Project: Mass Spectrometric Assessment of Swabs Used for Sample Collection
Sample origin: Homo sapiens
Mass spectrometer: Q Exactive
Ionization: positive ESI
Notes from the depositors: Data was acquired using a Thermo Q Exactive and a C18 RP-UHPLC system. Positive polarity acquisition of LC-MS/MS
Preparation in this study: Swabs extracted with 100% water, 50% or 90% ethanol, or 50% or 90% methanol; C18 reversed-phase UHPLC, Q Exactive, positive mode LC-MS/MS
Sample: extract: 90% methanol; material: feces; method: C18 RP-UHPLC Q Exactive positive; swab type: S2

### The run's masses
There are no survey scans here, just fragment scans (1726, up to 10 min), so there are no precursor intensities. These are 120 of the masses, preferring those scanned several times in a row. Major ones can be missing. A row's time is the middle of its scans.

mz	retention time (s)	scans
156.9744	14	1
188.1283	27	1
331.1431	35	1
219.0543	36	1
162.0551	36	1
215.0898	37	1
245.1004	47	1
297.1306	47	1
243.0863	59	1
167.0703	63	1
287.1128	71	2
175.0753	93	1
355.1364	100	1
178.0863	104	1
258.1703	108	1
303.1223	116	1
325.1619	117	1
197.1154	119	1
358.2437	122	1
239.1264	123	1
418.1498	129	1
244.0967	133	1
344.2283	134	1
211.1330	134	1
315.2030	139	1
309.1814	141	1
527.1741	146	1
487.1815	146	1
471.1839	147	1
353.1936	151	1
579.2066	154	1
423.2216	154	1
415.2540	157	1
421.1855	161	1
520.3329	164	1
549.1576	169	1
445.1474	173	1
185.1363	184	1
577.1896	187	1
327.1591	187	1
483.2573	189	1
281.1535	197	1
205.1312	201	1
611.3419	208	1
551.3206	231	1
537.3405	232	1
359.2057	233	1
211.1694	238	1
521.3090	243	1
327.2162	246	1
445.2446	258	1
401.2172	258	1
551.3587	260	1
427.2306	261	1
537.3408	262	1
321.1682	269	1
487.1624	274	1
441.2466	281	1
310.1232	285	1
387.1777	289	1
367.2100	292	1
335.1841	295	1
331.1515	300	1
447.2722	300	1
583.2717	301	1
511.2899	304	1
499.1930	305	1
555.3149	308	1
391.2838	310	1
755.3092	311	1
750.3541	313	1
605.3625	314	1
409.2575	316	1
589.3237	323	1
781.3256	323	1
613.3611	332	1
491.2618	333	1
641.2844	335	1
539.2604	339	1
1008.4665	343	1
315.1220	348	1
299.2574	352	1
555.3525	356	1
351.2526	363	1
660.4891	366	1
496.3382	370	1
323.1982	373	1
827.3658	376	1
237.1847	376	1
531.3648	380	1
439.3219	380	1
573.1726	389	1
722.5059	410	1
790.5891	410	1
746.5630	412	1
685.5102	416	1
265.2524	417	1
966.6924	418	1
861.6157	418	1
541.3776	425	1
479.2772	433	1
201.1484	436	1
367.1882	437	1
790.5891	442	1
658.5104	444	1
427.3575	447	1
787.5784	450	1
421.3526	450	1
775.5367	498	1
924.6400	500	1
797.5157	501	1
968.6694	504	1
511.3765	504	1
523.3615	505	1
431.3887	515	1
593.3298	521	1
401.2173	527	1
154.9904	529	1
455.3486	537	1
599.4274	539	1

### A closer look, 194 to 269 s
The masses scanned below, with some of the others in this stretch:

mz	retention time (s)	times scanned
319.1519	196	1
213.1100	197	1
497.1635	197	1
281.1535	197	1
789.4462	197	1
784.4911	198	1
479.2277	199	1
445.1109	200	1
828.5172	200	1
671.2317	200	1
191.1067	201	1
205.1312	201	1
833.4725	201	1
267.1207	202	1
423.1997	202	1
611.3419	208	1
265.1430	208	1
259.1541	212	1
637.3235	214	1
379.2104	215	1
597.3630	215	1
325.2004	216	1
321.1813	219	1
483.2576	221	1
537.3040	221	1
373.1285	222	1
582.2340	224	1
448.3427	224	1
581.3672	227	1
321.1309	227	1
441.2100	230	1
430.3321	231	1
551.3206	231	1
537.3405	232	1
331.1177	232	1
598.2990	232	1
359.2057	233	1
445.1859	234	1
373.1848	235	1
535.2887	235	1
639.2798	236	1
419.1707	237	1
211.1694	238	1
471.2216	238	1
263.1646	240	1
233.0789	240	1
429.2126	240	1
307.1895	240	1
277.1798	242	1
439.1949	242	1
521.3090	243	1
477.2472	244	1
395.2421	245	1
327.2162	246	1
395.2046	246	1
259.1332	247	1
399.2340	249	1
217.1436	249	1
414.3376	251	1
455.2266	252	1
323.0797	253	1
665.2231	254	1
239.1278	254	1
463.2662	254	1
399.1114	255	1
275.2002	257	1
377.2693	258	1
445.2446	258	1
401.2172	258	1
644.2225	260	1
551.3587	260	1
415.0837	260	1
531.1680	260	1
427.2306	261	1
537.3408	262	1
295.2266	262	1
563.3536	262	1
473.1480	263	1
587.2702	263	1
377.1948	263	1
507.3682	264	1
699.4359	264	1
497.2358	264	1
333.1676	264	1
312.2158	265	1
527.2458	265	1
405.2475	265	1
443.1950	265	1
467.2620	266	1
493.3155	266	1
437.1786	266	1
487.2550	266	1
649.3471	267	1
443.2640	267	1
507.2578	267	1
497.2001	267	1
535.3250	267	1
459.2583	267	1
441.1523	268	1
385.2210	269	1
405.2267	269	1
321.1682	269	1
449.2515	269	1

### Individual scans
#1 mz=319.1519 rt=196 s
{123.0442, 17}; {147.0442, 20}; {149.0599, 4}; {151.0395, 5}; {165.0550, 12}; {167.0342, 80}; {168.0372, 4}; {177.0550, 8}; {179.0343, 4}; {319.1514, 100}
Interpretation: Ion C16H24NaO5+, likely [M+Na]+ of C16H24O5; structure open.
Assigned peaks: m/z 123.0442 C7H7O2+ (C9H17NaO3 lost) | m/z 147.0442 C9H7O2+ | m/z 149.0599 C9H9O2+ (C7H15NaO3 lost) | m/z 151.0395 C8H7O3+ (C8H17NaO2 lost) | m/z 165.0550 C9H9O3+ (C7H15NaO2 lost) | m/z 167.0342 C8H7O4+ (C8H17NaO lost) | m/z 177.0550 C10H9O3+ | m/z 179.0343 C9H7O4+ | m/z 319.1514 C16H24NaO5+ precursor

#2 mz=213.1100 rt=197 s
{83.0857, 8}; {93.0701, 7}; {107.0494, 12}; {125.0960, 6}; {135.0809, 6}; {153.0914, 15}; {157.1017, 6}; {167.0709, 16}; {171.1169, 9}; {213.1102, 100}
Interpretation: Reads as inorganic or metal-containing ion. A better scan would help confirm this.

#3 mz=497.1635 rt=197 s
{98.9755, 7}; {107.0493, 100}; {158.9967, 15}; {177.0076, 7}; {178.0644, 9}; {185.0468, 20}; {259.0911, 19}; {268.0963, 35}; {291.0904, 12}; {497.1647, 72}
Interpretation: Ion formula probably C21H30NaO12+. A better scan would help confirm this.

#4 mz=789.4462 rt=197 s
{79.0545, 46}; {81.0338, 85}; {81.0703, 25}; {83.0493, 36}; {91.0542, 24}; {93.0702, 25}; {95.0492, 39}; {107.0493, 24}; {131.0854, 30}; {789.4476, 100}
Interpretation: [M+Na]+ of C34H70O18, probably HO-PEG17-OH, OCCOCCOCCOCCOCCOCCOCCOCCOCCOCCOCCOCCOCCOCCOCCOCCOCCO. Class: Organooxygen compounds. Another ion of the same compound would help confirm this.
Assigned peaks: m/z 79.0545 C6H7+ | m/z 81.0338 C5H5O+ | m/z 81.0703 C6H9+ | m/z 83.0493 C5H7O+ | m/z 91.0542 C7H7+ | m/z 93.0702 C7H9+ | m/z 95.0492 C6H7O+ | m/z 107.0493 C7H7O+ | m/z 131.0854 C10H11+ | m/z 789.4476 C34H70NaO18+ precursor

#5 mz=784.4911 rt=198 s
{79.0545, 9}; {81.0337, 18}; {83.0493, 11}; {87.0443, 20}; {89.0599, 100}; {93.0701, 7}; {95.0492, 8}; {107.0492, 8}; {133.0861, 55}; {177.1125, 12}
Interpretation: Appears at about the same time as scan 4, and together they fit one molecule, C34H70O18, as [M+Na]+ there and [M+NH4]+ here. [M+NH4]+ of C34H70O18, probably HO-PEG17-OH, OCCOCCOCCOCCOCCOCCOCCOCCOCCOCCOCCOCCOCCOCCOCCOCCOCCO. Class: Organooxygen compounds. A better scan would help confirm this.
Structure candidates for C34H70O18 [M+NH4]+, most likely first: HO-PEG17-OH, OCCOCCOCCOCCOCCOCCOCCOCCOCCOCCOCCOCCOCCOCCOCCOCCOCCO: 0.77 | none of these: 0.23
Assigned peaks: m/z 79.0545 C6H7+ | m/z 81.0337 C5H5O+ | m/z 83.0493 C5H7O+ | m/z 87.0443 C4H7O2+ | m/z 89.0599 C4H9O2+ (piece *CCOCCO) | m/z 93.0701 C7H9+ | m/z 95.0492 C6H7O+ | m/z 107.0492 C7H7O+ | m/z 133.0861 C6H13O3+ (piece *CCOCCOCCO) | m/z 177.1125 C8H17O4+ (piece *CCOCCOCCOCCO)

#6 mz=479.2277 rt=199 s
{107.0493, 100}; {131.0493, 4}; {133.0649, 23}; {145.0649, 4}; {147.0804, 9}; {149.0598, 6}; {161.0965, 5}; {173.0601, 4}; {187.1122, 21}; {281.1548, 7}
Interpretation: Tentatively OCC1OC(OC(CCc2ccc(O)cc2)CC(O)CCc2ccc(O)cc2)C(O)C(O)C1O or a related isomer (C25H34O9, [M+H]+).
Structure candidates for C25H34O9 [M+H]+, most likely first: OCC1OC(OC(CCc2ccc(O)cc2)CC(O)CCc2ccc(O)cc2)C(O)C(O)C1O: 0.19 | none of these: 0.81
Assigned peaks: m/z 107.0493 C7H7O+ | m/z 131.0493 C9H7O+ | m/z 133.0649 C9H9O+ | m/z 145.0649 C10H9O+ | m/z 147.0804 C10H11O+ | m/z 149.0598 C9H9O2+ | m/z 161.0965 C11H13O+ | m/z 173.0601 C11H9O2+ | m/z 187.1122 C13H15O+ | m/z 281.1548 C19H21O2+ (C6H14O7 lost)

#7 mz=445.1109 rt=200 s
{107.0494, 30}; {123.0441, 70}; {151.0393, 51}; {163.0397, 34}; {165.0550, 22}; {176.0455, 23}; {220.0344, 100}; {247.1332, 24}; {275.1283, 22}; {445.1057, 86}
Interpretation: Low-mass fragments fit 123.0441 C7H7O2+, 107.0494 C7H7O+.

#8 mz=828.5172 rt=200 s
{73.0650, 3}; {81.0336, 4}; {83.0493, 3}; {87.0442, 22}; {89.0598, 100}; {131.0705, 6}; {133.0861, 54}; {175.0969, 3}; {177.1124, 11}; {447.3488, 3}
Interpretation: Tentatively OCCOCCOCCOCCOCCOCCOCCOCCOCCOCCOCCOCCOCCOCCOCCOCCOCCOCCO (C36H74O19, [M+NH4]+). Class: Organooxygen compounds.
Structure candidates for C36H74O19 [M+NH4]+, most likely first: OCCOCCOCCOCCOCCOCCOCCOCCOCCOCCOCCOCCOCCOCCOCCOCCOCCOCCO: 0.70 | none of these: 0.30
Assigned peaks: m/z 81.0336 C5H5O+ | m/z 87.0442 C4H7O2+ | m/z 89.0598 C4H9O2+ | m/z 131.0705 C6H11O3+ | m/z 133.0861 C6H13O3+ | m/z 177.1124 C8H17O4+

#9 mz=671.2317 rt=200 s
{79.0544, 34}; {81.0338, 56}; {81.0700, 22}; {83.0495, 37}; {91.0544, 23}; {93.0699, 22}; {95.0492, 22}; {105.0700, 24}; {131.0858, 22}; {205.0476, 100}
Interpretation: Tentative formulas, best first: C27H44O17P+, score 0.50; C32H40NaO14+, score 0.11. Top candidate: [M+H]+ of C27H43O17P. If C27H44O17P+: peaks explained: 205.0476 C4H14O7P+, 131.0858 C10H11+, 105.0700 C8H9+, 95.0492 C6H7O+, 93.0699 C7H9+, 91.0544 C7H7+, 83.0495 C5H7O+, 81.0700 C6H9+, 81.0338 C5H5O+, 79.0544 C6H7+.

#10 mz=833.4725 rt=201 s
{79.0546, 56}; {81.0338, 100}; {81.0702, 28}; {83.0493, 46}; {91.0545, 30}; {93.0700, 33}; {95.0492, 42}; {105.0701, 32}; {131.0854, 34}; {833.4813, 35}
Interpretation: Appears at about the same time as scan 8, and together they fit one molecule, C36H74O19, as [M+NH4]+ there and [M+Na]+ here. Tentatively OCCOCCOCCOCCOCCOCCOCCOCCOCCOCCOCCOCCOCCOCCOCCOCCOCCOCCO (C36H74O19, [M+Na]+). Class: Organooxygen compounds. Another ion of the same compound would help confirm this.
Assigned peaks: m/z 79.0546 C6H7+ | m/z 81.0338 C5H5O+ | m/z 81.0702 C6H9+ | m/z 83.0493 C5H7O+ | m/z 91.0545 C7H7+ | m/z 93.0700 C7H9+ | m/z 95.0492 C6H7O+ | m/z 105.0701 C8H9+ | m/z 131.0854 C10H11+ | m/z 833.4813 C36H74NaO19+ precursor

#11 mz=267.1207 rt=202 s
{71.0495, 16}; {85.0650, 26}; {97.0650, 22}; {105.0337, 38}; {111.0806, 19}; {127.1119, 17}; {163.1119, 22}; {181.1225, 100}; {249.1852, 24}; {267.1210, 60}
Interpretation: Ion formula probably C12H20NaO5+. A better scan would help confirm this.
Assigned peaks: m/z 71.0495 C4H7O+ (C8H13NaO4 lost) | m/z 85.0650 C5H9O+ (C7H11NaO4 lost) | m/z 97.0650 C6H9O+ (C6H11NaO4 lost) | m/z 105.0337 C7H5O+ | m/z 111.0806 C7H11O+ (C5H9NaO4 lost) | m/z 127.1119 C8H15O+ (C4H5NaO4 lost) | m/z 163.1119 C11H15O+ | m/z 181.1225 C11H17O2+ (CH3NaO3 lost) | m/z 267.1210 C12H20NaO5+ precursor

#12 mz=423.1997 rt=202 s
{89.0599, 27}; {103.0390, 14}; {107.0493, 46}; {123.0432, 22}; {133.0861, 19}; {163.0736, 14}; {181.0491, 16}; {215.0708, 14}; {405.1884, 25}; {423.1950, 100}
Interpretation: Low-mass fragments fit 133.0861 C6H13O3+, 107.0493 C7H7O+, 103.0390 C4H7O3+, 89.0599 C4H9O2+. Commonly read as 133.0861 (polyethylene glycol unit), 89.0599 (polyethylene glycol unit), though other structures fit.

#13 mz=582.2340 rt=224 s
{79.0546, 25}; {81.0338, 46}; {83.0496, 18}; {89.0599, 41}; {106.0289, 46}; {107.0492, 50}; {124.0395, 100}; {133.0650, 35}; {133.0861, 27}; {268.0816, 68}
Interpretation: Tentative formulas, best first: C31H36NO10+, score 0.59. If C31H36NO10+: fragment formulas: 268.0816 C12H14NO6+, 133.0861 C6H13O3+, 133.0650 C9H9O+, 124.0395 C6H6NO2+, 107.0492 C7H7O+, 106.0289 C6H4NO+, 89.0599 C4H9O2+, 83.0496 C5H7O+, 81.0338 C5H5O+, 79.0546 C6H7+.

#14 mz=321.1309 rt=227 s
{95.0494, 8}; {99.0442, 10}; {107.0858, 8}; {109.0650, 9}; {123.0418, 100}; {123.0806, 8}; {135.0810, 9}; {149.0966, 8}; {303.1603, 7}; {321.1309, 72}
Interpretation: Ion C15H22NaO6+, likely [M+Na]+ of C15H22O6; structure open.
Assigned peaks: m/z 95.0494 C6H7O+ | m/z 99.0442 C5H7O2+ | m/z 107.0858 C8H11+ | m/z 109.0650 C7H9O+ | m/z 123.0418 C5H8NaO2+ (C10H14O4 lost) | m/z 123.0806 C8H11O+ (C7H11NaO5 lost) | m/z 135.0810 C9H11O+ (C6H11NaO5 lost) | m/z 149.0966 C10H13O+ (C5H9NaO5 lost) | m/z 321.1309 C15H22NaO6+ precursor

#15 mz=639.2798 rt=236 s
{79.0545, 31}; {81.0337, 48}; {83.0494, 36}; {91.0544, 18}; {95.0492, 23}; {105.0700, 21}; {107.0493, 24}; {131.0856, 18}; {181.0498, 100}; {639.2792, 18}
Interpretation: Tentative formulas, best first: C35H43O11+, score 0.67. Top candidate: [M+H]+ of C35H42O11. If C35H43O11+: assigned product ions: 181.0498 C9H9O4+, 131.0856 C10H11+, 107.0493 C7H7O+, 105.0700 C8H9+, 95.0492 C6H7O+, 91.0544 C7H7+, 83.0494 C5H7O+, 81.0337 C5H5O+, 79.0545 C6H7+.

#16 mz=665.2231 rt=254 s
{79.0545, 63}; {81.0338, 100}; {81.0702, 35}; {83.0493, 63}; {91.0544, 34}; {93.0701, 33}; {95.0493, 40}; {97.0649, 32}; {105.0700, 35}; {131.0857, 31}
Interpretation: Ion formula probably C33H38NaO13+. Another ion of the same compound would help confirm this.
Assigned peaks: m/z 79.0545 C6H7+ | m/z 81.0338 C5H5O+ | m/z 81.0702 C6H9+ | m/z 83.0493 C5H7O+ | m/z 91.0544 C7H7+ | m/z 93.0701 C7H9+ | m/z 95.0493 C6H7O+ | m/z 97.0649 C6H9O+ | m/z 105.0700 C8H9+ | m/z 131.0857 C10H11+

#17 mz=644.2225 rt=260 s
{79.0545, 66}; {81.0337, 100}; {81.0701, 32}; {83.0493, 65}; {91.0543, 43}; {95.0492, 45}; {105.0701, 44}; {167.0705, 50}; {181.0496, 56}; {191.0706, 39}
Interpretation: Low-mass fragments fit 105.0701 C8H9+, 95.0492 C6H7O+, 91.0543 C7H7+, 83.0493 C5H7O+, 81.0701 C6H9+, 81.0337 C5H5O+, 79.0545 C6H7+. Commonly read as 91.0543 (benzyl or tropylium), though other structures fit.

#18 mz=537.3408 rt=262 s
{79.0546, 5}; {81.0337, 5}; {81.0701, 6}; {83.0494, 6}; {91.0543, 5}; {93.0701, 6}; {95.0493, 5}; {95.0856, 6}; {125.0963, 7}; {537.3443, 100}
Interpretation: Ion formula probably C30H49O8+. Another ion of the same compound would help confirm this.
Assigned peaks: m/z 79.0546 C6H7+ | m/z 81.0337 C5H5O+ | m/z 81.0701 C6H9+ | m/z 83.0494 C5H7O+ | m/z 91.0543 C7H7+ | m/z 93.0701 C7H9+ | m/z 95.0493 C6H7O+ | m/z 95.0856 C7H11+ | m/z 125.0963 C8H13O+ | m/z 537.3443 C30H49O8+ precursor

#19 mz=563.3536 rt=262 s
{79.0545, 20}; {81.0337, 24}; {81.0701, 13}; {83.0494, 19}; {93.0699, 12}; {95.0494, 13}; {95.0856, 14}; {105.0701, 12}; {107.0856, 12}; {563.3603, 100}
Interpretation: Low-mass fragments fit 107.0856 C8H11+, 105.0701 C8H9+, 95.0856 C7H11+, 95.0494 C6H7O+, 93.0699 C7H9+, 83.0494 C5H7O+, 81.0701 C6H9+, 81.0337 C5H5O+, 79.0545 C6H7+.

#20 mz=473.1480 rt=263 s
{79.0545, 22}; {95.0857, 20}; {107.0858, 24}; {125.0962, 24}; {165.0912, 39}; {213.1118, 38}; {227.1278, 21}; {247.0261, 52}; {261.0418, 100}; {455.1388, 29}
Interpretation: Mass differences fit H2O to 455.1388. Low-mass fragments fit 125.0962 C8H13O+, 107.0858 C8H11+, 95.0857 C7H11+, 79.0545 C6H7+. Tentative formulas, best first: C30H21N2O4+, score 0.09.

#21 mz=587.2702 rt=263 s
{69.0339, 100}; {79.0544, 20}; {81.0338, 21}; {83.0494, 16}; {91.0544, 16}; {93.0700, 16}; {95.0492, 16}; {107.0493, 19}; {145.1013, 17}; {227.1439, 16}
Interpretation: Ion C28H43O13+, likely [M+H]+ of C28H42O13; structure open.
Assigned peaks: m/z 69.0339 C4H5O+ | m/z 79.0544 C6H7+ | m/z 81.0338 C5H5O+ | m/z 83.0494 C5H7O+ | m/z 91.0544 C7H7+ | m/z 93.0700 C7H9+ | m/z 95.0492 C6H7O+ | m/z 107.0493 C7H7O+ | m/z 145.1013 C11H13+ | m/z 227.1439 C16H19O+

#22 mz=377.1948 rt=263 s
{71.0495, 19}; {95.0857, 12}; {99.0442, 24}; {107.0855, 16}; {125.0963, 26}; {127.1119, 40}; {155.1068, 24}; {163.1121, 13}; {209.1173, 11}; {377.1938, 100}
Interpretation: Ion formula probably C19H30NaO6+. Another ion of the same compound would help confirm this.
Assigned peaks: m/z 71.0495 C4H7O+ | m/z 95.0857 C7H11+ | m/z 99.0442 C5H7O2+ | m/z 107.0855 C8H11+ | m/z 125.0963 C8H13O+ | m/z 127.1119 C8H15O+ | m/z 155.1068 C9H15O2+ | m/z 163.1121 C11H15O+ | m/z 209.1173 C12H17O3+ (C7H13NaO3 lost) | m/z 377.1938 C19H30NaO6+ precursor

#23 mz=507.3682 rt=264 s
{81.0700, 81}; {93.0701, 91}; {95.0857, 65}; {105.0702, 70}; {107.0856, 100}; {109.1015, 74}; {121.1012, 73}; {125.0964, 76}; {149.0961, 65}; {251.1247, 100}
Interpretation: Ion C30H51O6+, likely [M+H]+ of C30H50O6; structure open.
Assigned peaks: m/z 81.0700 C6H9+ | m/z 93.0701 C7H9+ | m/z 95.0857 C7H11+ | m/z 105.0702 C8H9+ | m/z 107.0856 C8H11+ | m/z 109.1015 C8H13+ | m/z 121.1012 C9H13+ | m/z 125.0964 C8H13O+ | m/z 149.0961 C10H13O+

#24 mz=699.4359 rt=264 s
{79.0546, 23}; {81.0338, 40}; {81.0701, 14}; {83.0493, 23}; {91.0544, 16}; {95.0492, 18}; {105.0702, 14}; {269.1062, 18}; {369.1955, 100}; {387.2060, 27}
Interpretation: Low-mass fragments fit 105.0702 C8H9+, 95.0492 C6H7O+, 91.0544 C7H7+, 83.0493 C5H7O+, 81.0701 C6H9+, 81.0338 C5H5O+, 79.0546 C6H7+. Commonly read as 91.0544 (benzyl or tropylium), though other structures fit.

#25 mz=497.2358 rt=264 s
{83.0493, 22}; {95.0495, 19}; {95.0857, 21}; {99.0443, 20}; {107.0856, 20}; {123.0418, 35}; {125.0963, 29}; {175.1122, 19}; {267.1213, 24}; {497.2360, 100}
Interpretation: Low-mass fragments fit 125.0963 C8H13O+, 107.0856 C8H11+, 99.0443 C5H7O2+, 95.0857 C7H11+, 95.0495 C6H7O+, 83.0493 C5H7O+. Tentative formulas, best first: C23H38NaO10+, score 0.11.

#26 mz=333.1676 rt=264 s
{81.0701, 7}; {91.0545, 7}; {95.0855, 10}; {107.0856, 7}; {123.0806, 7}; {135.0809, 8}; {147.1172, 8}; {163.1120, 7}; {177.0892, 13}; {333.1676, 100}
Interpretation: Ion formula probably C17H26NaO5+.
Assigned peaks: m/z 81.0701 C6H9+ | m/z 91.0545 C7H7+ | m/z 95.0855 C7H11+ | m/z 107.0856 C8H11+ | m/z 123.0806 C8H11O+ | m/z 135.0809 C9H11O+ (C8H15NaO4 lost) | m/z 147.1172 C11H15+ (C6H11NaO5 lost) | m/z 163.1120 C11H15O+ (C6H11NaO4 lost) | m/z 177.0892 C9H14NaO2+ (C8H12O3 lost) | m/z 333.1676 C17H26NaO5+ precursor

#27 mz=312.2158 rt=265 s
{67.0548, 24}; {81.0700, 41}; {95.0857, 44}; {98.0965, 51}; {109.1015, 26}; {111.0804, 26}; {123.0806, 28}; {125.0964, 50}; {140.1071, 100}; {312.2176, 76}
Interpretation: Ion formula probably C17H30NO4+.
Assigned peaks: m/z 67.0548 C5H7+ | m/z 81.0700 C6H9+ | m/z 95.0857 C7H11+ | m/z 98.0965 C6H12N+ | m/z 109.1015 C8H13+ | m/z 111.0804 C7H11O+ | m/z 123.0806 C8H11O+ (C9H19NO3 lost) | m/z 125.0964 C8H13O+ (C9H17NO3 lost) | m/z 140.1071 C8H14NO+ (C9H16O3 lost) | m/z 312.2176 C17H30NO4+ precursor

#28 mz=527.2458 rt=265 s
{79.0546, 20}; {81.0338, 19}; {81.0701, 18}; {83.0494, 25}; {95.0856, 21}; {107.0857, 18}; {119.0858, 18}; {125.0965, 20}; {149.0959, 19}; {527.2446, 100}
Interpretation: Low-mass fragments fit 125.0965 C8H13O+, 119.0858 C9H11+, 107.0857 C8H11+, 95.0856 C7H11+, 83.0494 C5H7O+, 81.0701 C6H9+, 81.0338 C5H5O+, 79.0546 C6H7+. Tentative formulas, best first: C21H39N2O13+, score 0.14.

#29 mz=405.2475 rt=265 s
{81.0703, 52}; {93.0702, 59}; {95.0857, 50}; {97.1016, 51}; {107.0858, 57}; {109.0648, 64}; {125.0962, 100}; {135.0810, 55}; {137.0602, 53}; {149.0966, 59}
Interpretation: Ion C20H37O8+, likely [M+H]+ of C20H36O8; structure open.
Assigned peaks: m/z 81.0703 C6H9+ | m/z 93.0702 C7H9+ | m/z 95.0857 C7H11+ | m/z 97.1016 C7H13+ | m/z 107.0858 C8H11+ | m/z 109.0648 C7H9O+ | m/z 125.0962 C8H13O+ | m/z 135.0810 C9H11O+ | m/z 137.0602 C8H9O2+ | m/z 149.0966 C10H13O+

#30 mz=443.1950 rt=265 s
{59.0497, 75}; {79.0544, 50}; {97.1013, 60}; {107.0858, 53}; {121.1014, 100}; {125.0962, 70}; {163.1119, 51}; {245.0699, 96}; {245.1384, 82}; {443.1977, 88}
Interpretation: Low-mass fragments fit 163.1119 C11H15O+, 125.0962 C8H13O+, 121.1014 C9H13+, 107.0858 C8H11+, 97.1013 C7H13+, 79.0544 C6H7+, 59.0497 C3H7O+. Tentative formulas, best first: C18H37O8P2+, score 0.14.

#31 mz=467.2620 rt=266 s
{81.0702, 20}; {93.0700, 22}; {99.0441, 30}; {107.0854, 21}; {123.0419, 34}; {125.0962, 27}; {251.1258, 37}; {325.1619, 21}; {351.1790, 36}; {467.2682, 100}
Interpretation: Low-mass fragments fit 125.0962 C8H13O+, 107.0854 C8H11+, 99.0441 C5H7O2+, 93.0700 C7H9+, 81.0702 C6H9+.

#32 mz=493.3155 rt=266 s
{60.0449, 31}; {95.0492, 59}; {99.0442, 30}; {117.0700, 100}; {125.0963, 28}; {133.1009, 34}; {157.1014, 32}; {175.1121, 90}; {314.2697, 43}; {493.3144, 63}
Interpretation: Ion formula probably C28H45O7+.
Assigned peaks: m/z 95.0492 C6H7O+ | m/z 99.0442 C5H7O2+ | m/z 117.0700 C9H9+ | m/z 125.0963 C8H13O+ | m/z 133.1009 C10H13+ | m/z 157.1014 C12H13+ | m/z 175.1121 C12H15O+ | m/z 493.3144 C28H45O7+ precursor

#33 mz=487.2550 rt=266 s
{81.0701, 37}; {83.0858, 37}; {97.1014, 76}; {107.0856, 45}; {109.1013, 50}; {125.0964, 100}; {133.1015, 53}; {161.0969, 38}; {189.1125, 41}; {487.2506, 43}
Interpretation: Tentative formulas, best first: C24H39O10+, score 0.51. If C24H39O10+: assigned product ions: 189.1125 C9H17O4+, 161.0969 C11H13O+, 133.1015 C10H13+, 125.0964 C8H13O+, 109.1013 C8H13+, 107.0856 C8H11+, 97.1014 C7H13+, 83.0858 C6H11+, 81.0701 C6H9+.

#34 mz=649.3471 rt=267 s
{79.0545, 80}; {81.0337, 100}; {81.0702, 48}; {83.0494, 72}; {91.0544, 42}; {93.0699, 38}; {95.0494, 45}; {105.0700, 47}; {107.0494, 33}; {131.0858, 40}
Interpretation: Low-mass fragments fit 131.0858 C10H11+, 107.0494 C7H7O+, 105.0700 C8H9+, 95.0494 C6H7O+, 93.0699 C7H9+, 91.0544 C7H7+, 83.0494 C5H7O+, 81.0702 C6H9+, 81.0337 C5H5O+, 79.0545 C6H7+. Commonly read as 91.0544 (benzyl or tropylium), though other structures fit.

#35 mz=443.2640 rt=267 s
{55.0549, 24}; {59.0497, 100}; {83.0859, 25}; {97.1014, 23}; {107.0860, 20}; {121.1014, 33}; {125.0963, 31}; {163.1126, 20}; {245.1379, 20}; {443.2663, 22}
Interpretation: The ion is C23H39O8+.
Assigned peaks: m/z 55.0549 C4H7+ | m/z 59.0497 C3H7O+ | m/z 83.0859 C6H11+ | m/z 97.1014 C7H13+ | m/z 107.0860 C8H11+ | m/z 121.1014 C9H13+ | m/z 125.0963 C8H13O+ | m/z 163.1126 C11H15O+ | m/z 245.1379 C12H21O5+ (C11H18O3 lost) | m/z 443.2663 C23H39O8+ precursor

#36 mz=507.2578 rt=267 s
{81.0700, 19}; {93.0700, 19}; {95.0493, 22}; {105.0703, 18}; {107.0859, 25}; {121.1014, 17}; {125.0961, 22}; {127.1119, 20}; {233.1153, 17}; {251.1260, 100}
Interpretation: Low-mass fragments fit 127.1119 C8H15O+, 125.0961 C8H13O+, 121.1014 C9H13+, 107.0859 C8H11+, 105.0703 C8H9+, 95.0493 C6H7O+, 93.0700 C7H9+, 81.0700 C6H9+. Tentative formulas, best first: C25H40NaO9+, score 0.10.

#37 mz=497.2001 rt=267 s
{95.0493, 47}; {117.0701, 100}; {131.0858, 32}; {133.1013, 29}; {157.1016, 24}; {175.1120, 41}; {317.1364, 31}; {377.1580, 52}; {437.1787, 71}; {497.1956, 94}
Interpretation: Mass differences fit C2H4O2 to 437.1787, C6H12O6 to 317.1364. Low-mass fragments fit 157.1016 C12H13+, 133.1013 C10H13+, 131.0858 C10H11+, 117.0701 C9H9+, 95.0493 C6H7O+. Tentative formulas, best first: C22H34NaO11+, score 0.14.

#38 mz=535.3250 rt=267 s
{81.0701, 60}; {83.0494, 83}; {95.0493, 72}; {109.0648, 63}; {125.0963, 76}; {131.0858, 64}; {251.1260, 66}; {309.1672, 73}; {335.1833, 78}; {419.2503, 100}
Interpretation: Low-mass fragments fit 131.0858 C10H11+, 125.0963 C8H13O+, 109.0648 C7H9O+, 95.0493 C6H7O+, 83.0494 C5H7O+, 81.0701 C6H9+.

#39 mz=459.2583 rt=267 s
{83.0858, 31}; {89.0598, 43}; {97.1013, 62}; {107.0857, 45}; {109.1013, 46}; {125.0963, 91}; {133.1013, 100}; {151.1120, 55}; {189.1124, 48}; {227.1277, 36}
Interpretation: Ion formula probably C23H39O9+.
Assigned peaks: m/z 83.0858 C6H11+ | m/z 89.0598 C4H9O2+ | m/z 97.1013 C7H13+ | m/z 107.0857 C8H11+ | m/z 109.1013 C8H13+ | m/z 125.0963 C8H13O+ | m/z 133.1013 C10H13+ | m/z 151.1120 C10H15O+ | m/z 189.1124 C9H17O4+ | m/z 227.1277 C12H19O4+

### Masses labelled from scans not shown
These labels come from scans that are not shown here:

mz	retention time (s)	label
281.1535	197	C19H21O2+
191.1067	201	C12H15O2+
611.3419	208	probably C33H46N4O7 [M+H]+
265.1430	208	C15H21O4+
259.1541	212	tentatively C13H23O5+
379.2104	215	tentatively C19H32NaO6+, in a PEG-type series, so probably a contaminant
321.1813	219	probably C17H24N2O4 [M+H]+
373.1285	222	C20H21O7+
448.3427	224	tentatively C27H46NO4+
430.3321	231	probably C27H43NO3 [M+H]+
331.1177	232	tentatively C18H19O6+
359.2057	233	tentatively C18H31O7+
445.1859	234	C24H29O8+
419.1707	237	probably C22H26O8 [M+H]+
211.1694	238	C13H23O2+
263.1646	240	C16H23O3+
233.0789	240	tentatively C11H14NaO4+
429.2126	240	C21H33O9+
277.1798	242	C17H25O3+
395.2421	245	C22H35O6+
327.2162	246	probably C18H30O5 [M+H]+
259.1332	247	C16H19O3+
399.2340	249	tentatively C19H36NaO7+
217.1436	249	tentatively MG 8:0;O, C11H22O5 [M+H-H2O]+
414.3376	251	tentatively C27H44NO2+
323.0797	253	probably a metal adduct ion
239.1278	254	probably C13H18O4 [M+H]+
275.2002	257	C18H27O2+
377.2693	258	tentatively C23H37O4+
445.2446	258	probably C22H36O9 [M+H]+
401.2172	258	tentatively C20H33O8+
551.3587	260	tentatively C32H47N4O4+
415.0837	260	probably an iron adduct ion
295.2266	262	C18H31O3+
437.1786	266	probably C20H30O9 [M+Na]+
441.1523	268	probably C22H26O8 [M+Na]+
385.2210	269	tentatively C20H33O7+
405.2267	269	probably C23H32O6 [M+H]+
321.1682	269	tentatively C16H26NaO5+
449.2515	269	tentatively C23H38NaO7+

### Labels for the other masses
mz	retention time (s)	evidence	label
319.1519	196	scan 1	probably C16H24O5 [M+Na]+
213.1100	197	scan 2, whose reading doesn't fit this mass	no label
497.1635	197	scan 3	tentatively C21H30NaO12+
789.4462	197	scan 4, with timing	probably [M+Na]+ of the molecule that gives 784.4911 (likely HO-PEG17-OH), usually a lab contaminant
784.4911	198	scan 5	likely HO-PEG17-OH, C34H70O18 [M+NH4]+, usually a lab contaminant
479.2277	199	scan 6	tentatively OCC1OC(OC(CCc2ccc(O)cc2)CC(O)CCc2ccc(O)cc2)C(O)C(O)C1O or an isomer, C25H34O9 [M+H]+
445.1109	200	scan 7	no label
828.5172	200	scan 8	tentatively OCCOCCOCCOCCOCCOCCOCCOCCOCCOCCOCCOCCOCCOCCOCCOCCOCCOCCO, C36H74O19 [M+NH4]+, usually a lab contaminant
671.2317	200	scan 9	no label
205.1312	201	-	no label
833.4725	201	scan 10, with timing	probably [M+Na]+ of the molecule that gives 828.5172 (C36H74O19), usually a lab contaminant
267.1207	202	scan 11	tentatively C12H20NaO5+
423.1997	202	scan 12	no label
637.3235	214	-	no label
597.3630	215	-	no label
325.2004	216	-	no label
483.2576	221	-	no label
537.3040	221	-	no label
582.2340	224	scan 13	no label
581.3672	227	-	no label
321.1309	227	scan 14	probably C15H22O6 [M+Na]+
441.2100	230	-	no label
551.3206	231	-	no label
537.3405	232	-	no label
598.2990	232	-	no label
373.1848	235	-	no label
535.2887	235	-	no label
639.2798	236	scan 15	no label
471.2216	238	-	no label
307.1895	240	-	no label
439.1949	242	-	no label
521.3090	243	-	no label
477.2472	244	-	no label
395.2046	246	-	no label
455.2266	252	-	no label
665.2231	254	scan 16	tentatively C33H38NaO13+
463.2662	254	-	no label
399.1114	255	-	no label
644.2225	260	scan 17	no label
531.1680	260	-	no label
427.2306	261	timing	probably [M+Na]+ of the molecule that gives 405.2475 (C20H36O8)
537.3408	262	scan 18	tentatively C30H49O8+
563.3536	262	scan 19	no label
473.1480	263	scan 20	no label
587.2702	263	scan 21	probably C28H42O13 [M+H]+
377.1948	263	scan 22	tentatively C19H30NaO6+
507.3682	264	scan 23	probably C30H50O6 [M+H]+
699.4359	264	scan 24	no label
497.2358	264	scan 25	no label
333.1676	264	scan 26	tentatively C17H26NaO5+
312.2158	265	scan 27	tentatively C17H30NO4+
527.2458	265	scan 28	no label
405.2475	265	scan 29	probably C20H36O8 [M+H]+
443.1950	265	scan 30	no label
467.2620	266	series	likely an ethoxylated polymer, in a series with steps of C2H4O
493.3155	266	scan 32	tentatively C28H45O7+
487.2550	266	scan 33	no label
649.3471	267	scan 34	no label
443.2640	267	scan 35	C23H39O8+
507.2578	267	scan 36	no label
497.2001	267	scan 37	no label
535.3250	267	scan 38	no label
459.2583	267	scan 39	tentatively C23H39O9+

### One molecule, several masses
- At 198 s, 2 masses probably come from one molecule, likely HO-PEG17-OH (C34H70O18), usually a lab contaminant: 784.4911 [M+NH4]+ and 789.4462 [M+Na]+.
- At 200 s, 2 masses probably come from one molecule, tentatively OCCOCCOCCOCCOCCOCCOCCOCCOCCOCCOCCOCCOCCOCCOCCOCCOCCOCCO (C36H74O19), usually a lab contaminant: 828.5172 [M+NH4]+ and 833.4725 [M+Na]+.
- At 265 s, 2 masses probably come from one molecule, C20H36O8: 405.2475 [M+H]+ and 427.2306 [M+Na]+.